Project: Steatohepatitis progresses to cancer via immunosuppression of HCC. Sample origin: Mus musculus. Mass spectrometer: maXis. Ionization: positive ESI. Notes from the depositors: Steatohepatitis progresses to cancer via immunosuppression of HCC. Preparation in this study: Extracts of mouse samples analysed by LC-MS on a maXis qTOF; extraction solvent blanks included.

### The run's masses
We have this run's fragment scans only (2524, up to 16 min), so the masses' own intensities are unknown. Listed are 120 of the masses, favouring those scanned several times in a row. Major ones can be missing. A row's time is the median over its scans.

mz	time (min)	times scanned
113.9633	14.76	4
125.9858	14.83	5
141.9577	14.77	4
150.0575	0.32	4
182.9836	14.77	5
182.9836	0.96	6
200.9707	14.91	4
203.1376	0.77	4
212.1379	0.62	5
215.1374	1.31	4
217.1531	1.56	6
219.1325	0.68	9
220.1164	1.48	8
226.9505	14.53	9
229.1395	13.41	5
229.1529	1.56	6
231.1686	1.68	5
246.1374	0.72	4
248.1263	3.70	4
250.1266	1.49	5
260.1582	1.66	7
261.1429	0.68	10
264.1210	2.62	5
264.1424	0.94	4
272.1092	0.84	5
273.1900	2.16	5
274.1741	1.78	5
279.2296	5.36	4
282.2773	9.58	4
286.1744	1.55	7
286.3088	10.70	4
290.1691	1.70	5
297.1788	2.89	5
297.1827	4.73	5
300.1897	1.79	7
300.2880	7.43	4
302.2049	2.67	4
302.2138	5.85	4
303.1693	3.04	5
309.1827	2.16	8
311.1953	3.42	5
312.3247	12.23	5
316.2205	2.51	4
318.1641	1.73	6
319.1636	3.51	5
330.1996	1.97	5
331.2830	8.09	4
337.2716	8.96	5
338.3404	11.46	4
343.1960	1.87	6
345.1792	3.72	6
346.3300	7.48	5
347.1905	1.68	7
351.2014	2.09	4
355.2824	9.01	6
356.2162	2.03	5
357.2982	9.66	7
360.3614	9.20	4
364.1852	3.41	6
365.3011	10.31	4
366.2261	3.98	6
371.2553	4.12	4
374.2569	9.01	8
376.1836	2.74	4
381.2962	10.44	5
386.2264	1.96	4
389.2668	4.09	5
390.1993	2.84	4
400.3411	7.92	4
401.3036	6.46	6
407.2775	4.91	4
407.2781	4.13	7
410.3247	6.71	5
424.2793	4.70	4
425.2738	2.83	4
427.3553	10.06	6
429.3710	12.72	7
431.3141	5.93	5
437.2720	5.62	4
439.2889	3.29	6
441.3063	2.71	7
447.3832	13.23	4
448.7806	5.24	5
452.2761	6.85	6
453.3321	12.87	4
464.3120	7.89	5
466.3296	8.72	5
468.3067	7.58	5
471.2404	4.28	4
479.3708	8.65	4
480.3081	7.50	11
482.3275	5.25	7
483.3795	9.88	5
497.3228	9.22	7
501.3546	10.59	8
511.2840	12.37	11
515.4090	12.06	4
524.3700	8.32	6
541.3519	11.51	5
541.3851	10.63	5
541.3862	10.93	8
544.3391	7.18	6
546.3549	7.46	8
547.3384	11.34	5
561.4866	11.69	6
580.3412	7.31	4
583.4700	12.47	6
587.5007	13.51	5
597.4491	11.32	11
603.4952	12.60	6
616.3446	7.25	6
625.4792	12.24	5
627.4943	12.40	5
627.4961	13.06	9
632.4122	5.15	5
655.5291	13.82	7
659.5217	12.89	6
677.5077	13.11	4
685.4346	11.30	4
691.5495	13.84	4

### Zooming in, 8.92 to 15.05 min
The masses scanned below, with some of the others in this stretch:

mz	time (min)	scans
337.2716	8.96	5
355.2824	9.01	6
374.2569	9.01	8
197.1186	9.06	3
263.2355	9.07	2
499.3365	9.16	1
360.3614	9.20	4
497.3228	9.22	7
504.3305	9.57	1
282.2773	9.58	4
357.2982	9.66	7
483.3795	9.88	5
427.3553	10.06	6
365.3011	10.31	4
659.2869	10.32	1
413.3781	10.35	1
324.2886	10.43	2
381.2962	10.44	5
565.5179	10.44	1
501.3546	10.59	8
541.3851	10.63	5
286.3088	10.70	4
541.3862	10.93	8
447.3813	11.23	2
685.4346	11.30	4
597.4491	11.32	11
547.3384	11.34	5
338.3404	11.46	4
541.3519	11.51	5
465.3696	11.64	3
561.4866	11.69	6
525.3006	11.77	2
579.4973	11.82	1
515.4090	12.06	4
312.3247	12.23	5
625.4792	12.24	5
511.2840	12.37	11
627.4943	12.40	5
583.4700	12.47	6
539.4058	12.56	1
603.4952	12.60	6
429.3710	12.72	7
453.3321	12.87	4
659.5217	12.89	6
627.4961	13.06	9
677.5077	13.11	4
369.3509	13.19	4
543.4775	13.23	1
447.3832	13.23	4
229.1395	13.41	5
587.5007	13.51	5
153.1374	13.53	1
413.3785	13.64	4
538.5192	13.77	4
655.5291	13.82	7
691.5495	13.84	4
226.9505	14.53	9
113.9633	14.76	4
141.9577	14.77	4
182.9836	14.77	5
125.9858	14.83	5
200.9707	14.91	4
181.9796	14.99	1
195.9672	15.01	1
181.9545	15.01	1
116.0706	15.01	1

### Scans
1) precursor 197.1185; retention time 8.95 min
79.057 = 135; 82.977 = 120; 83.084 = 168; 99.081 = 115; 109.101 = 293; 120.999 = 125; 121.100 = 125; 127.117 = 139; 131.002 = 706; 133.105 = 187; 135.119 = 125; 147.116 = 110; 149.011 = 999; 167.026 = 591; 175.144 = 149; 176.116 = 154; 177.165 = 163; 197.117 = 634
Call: Small ions: 121.100 C9H13+, 109.101 C8H13+, 99.081 C6H11O+. No confident formula. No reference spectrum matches.

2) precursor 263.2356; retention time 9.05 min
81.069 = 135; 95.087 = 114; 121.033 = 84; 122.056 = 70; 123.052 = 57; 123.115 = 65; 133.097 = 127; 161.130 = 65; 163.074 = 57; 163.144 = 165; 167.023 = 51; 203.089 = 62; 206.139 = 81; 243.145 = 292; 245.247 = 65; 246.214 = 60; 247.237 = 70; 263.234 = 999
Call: Best ion formula, uncertain: C18H31O+. May be an in-source fragment.

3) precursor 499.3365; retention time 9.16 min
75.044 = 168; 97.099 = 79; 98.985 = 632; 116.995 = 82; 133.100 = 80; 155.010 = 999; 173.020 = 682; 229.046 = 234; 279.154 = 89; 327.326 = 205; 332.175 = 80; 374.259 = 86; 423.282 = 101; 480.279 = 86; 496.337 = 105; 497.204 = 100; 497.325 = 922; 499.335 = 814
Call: Tentatively the lipid LPG O-18:0 (C24H51O8P, [M+H]+).
Peak formulas, by exact mass:
499.335: precursor
423.282: C21H44O6P+ (C3H8O2 lost)
327.326: C21H43O2+ (C3H9O6P lost)
229.046: C6H14O7P+
173.020: C3H10O6P+
155.010: C3H8O5P+
133.100: C10H13+
98.985: H4O4P+
75.044: C3H7O2+

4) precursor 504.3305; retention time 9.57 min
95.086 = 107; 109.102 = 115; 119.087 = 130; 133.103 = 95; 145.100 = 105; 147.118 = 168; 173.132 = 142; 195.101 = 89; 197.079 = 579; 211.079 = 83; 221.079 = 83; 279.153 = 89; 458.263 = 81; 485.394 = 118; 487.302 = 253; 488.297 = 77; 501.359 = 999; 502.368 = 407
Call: Best ion formula, uncertain: C29H46NO6+.

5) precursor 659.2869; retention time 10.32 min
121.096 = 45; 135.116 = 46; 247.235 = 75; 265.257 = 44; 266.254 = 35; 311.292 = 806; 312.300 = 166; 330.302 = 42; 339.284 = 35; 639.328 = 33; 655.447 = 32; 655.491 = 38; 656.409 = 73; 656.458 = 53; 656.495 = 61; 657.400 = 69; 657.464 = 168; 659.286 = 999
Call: Small ions: 135.116 C10H15+, 121.096 C4H13N2O2+. No confident formula. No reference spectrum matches.

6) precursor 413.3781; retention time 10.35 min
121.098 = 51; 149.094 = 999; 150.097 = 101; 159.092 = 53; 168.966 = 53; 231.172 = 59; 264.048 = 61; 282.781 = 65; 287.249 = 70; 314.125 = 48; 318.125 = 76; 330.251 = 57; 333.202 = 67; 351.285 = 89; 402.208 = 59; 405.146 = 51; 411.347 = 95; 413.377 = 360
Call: Ranked ion formulas (unconfirmed): C29H49O+, score 0.19. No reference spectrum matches.

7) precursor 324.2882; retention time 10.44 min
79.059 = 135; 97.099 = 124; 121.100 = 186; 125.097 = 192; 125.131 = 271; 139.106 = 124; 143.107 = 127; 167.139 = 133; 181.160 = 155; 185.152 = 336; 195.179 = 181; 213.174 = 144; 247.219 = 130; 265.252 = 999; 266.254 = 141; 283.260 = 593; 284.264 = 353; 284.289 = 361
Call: The ion is C20H38NO2+.
Peak formulas, by exact mass:
283.260: C18H35O2+ (C2H3N lost)
265.252: C18H33O+ (C2H5NO lost)
185.152: C11H21O2+ (C9H17N lost)
143.107: C8H15O2+ (C12H23N lost)
125.131: C9H17+ (C11H21NO2 lost)
121.100: C9H13+

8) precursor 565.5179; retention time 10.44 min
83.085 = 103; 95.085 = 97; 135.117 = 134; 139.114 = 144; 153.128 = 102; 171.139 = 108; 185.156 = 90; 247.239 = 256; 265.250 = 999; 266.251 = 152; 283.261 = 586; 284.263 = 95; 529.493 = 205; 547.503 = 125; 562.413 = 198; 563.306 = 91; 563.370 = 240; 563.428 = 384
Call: The ion is C36H69O4+. Likely class: Fatty Acyls.
Peak formulas, by exact mass:
547.503: C36H67O3+ (H2O lost)
529.493: C36H65O2+ (2 H2O lost)
283.261: C18H35O2+
265.250: C18H33O+
247.239: C18H31+
135.117: C10H15+
95.085: C7H11+
83.085: C6H11+

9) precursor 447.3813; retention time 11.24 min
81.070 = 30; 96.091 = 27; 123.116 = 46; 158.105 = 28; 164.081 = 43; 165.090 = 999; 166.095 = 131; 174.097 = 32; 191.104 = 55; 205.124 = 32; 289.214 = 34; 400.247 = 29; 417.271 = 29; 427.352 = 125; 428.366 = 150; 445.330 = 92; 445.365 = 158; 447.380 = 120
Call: Best ion formula, uncertain: C29H51O3+. Another ion of the same compound would help confirm this.
Peak formulas, by exact mass:
447.380: precursor
165.090: C10H13O2+
123.116: C9H15+

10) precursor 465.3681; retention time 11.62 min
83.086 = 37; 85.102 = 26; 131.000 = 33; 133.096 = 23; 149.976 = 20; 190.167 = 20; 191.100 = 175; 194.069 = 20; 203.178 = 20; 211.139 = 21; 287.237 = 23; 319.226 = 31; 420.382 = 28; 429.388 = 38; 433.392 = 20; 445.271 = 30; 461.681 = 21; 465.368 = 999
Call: Best ion formula, uncertain: C30H50NaO2+.

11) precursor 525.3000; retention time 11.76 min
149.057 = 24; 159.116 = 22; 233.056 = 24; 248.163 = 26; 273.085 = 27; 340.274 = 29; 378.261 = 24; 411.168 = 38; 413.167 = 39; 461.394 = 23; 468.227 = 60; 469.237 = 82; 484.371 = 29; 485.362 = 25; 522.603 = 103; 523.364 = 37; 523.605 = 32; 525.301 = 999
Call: Precursor loses C4H8 to 469.237. Small ions: 159.116 C12H15+. No confident formula. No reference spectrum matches.

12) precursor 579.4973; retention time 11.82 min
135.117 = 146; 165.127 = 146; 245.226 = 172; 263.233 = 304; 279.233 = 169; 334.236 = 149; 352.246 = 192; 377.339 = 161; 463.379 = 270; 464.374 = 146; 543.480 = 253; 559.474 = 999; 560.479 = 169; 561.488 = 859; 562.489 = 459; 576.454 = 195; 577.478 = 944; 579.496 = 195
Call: Best ion formula, uncertain: C36H67O5+.

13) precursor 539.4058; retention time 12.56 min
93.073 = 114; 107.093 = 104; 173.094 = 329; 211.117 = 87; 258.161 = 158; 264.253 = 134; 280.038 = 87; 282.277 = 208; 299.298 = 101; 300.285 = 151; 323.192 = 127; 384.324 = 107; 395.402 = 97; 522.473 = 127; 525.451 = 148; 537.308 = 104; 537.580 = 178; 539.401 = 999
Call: No confident formula. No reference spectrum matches.

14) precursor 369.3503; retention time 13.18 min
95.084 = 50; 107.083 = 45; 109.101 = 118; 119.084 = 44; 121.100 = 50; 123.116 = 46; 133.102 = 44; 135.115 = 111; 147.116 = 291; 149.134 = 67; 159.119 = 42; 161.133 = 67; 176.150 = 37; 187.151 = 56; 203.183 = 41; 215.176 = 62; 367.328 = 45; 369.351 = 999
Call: The ion is C27H45+. Likely class: Steroids and steroid derivatives.
Peak formulas, by exact mass:
369.351: precursor
147.116: C11H15+
135.115: C10H15+
123.116: C9H15+
121.100: C9H13+
119.084: C9H11+
109.101: C8H13+
95.084: C7H11+
Candidates, with the chance of each:
Cholesterol, CC(C)CCCC(C)C1CCC2C3CC=C4CC(O)CCC4(C)C3CCC12C as [M+H-H2O]+ (0.10)
Cholesta-3,5-diene, CC(C)CCCC(C)C1CCC2C3CC=C4C=CCCC4(C)C3CCC12C as [M+H]+ (0.06)
CC(C)CCCC(C)C1CCC2C3CC(O)C4=CCCCC4(C)C3CCC12C as [M+H-H2O]+ (0.03)
Allocholesterol, CC(C)CCCC(C)C1CCC2C3CCC4=CC(O)CCC4(C)C3CCC12C as [M+H-H2O]+ (0.03)
something else (0.78)

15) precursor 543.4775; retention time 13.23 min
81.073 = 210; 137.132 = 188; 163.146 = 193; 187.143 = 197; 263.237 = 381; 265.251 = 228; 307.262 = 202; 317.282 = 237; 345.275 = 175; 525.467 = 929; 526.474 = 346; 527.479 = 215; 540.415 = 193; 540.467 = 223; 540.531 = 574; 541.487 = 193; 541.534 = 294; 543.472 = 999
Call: Best ion formula, uncertain: C36H63O3+. This scan alone may not settle the call.

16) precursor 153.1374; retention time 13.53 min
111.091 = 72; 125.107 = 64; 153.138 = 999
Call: The ion is C9H17N2+.
Peak formulas, by exact mass:
153.138: precursor
125.107: C7H13N2+ (C2H4 lost)
111.091: C6H11N2+ (C3H6 lost)

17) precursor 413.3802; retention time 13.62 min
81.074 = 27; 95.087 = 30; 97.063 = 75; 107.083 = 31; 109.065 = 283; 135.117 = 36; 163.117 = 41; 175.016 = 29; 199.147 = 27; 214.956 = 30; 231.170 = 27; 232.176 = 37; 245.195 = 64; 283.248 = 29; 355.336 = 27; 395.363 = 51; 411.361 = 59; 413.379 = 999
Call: Small ions: 135.117 C10H15+, 109.065 C7H9O+. No confident formula. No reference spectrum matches.

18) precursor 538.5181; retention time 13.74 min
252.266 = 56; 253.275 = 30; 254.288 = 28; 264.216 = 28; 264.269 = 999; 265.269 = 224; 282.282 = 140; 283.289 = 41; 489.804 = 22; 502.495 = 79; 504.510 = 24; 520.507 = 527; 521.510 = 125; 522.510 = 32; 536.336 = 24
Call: Cer 18:1;O2/16:0, C34H67NO3, [M+H]+ (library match). Class: ceramide.
Peak formulas, by exact mass:
520.507: C34H66NO2+ (H2O lost)
502.495: C34H64NO+ (2 H2O lost)
264.269: C18H34N+
252.266: C17H34N+

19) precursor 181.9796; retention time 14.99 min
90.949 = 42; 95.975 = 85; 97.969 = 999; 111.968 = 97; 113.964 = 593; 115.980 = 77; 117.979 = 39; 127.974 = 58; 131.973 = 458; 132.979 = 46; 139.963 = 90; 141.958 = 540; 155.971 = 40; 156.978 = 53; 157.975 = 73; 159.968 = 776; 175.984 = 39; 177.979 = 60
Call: Reads as inorganic or metal-containing ion.

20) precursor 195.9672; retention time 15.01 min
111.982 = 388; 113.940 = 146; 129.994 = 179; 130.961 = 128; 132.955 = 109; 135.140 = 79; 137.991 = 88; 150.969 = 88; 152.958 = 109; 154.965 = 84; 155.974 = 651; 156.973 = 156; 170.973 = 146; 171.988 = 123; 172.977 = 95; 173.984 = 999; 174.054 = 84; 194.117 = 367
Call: Reads as inorganic or metal-containing ion. This scan alone may not settle the call.

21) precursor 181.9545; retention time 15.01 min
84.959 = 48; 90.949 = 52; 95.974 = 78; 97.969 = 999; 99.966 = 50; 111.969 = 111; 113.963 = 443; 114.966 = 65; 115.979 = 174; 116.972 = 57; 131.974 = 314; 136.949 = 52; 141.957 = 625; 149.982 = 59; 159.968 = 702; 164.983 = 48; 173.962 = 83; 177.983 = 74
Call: Reads as inorganic or metal-containing ion.

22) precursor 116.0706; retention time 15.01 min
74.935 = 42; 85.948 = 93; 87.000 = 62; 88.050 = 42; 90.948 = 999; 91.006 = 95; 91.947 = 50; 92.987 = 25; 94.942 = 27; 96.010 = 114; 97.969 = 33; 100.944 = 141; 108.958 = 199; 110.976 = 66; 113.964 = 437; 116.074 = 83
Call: Best ion formula, uncertain: C5H10NO2+. This scan alone may not settle the call. Some main peaks are unassigned, so the spectrum may be mixed.

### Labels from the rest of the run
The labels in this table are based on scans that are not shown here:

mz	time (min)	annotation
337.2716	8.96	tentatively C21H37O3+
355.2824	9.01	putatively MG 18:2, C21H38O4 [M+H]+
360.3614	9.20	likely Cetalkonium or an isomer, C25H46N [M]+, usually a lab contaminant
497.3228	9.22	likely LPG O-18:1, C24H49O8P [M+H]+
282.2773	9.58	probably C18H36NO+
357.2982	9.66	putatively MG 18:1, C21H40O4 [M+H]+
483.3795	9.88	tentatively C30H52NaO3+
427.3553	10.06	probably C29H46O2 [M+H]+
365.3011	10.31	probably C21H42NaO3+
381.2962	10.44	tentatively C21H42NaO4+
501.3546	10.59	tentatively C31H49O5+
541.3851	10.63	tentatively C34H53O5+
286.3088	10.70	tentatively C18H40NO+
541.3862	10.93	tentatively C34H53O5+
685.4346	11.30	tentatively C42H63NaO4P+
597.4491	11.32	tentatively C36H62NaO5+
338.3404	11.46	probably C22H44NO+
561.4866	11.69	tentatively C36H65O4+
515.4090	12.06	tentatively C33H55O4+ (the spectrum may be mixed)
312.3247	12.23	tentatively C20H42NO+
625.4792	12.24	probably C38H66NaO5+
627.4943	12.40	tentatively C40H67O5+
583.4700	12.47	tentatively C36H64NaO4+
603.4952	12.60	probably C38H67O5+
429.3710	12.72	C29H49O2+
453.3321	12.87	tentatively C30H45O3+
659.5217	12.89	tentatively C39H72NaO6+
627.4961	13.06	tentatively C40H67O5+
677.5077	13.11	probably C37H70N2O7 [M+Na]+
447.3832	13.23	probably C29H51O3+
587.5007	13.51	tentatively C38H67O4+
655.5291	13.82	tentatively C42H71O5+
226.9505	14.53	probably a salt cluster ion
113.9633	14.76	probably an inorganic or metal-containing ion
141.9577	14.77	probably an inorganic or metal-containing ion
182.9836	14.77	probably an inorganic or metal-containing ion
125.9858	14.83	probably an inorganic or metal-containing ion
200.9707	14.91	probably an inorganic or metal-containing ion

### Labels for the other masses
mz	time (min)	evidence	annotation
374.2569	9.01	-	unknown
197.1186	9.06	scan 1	unknown
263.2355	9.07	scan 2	tentatively C18H31O+
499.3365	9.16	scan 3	tentatively LPG O-18:0, C24H51O8P [M+H]+
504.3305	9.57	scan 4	tentatively C29H46NO6+
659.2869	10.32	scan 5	unknown
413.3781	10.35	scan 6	unknown
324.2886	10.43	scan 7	C20H38NO2+
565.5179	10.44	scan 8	C36H69O4+
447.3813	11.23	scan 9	tentatively C29H51O3+
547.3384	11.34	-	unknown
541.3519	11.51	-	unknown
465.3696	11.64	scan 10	tentatively C30H50NaO2+
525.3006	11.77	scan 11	unknown
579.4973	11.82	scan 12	tentatively C36H67O5+
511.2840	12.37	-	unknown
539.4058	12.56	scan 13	unknown
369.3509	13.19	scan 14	C27H45+
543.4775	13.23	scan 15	tentatively C36H63O3+
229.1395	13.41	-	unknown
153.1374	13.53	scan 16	C9H17N2+
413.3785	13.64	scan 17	unknown
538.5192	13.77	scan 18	putatively Cer 18:1;O2/16:0, C34H67NO3 [M+H]+
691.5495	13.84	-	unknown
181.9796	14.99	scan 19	probably an inorganic or metal-containing ion
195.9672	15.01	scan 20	probably an inorganic or metal-containing ion
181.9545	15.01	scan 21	probably an inorganic or metal-containing ion
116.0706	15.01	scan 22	tentatively C5H10NO2+ (the spectrum may be mixed)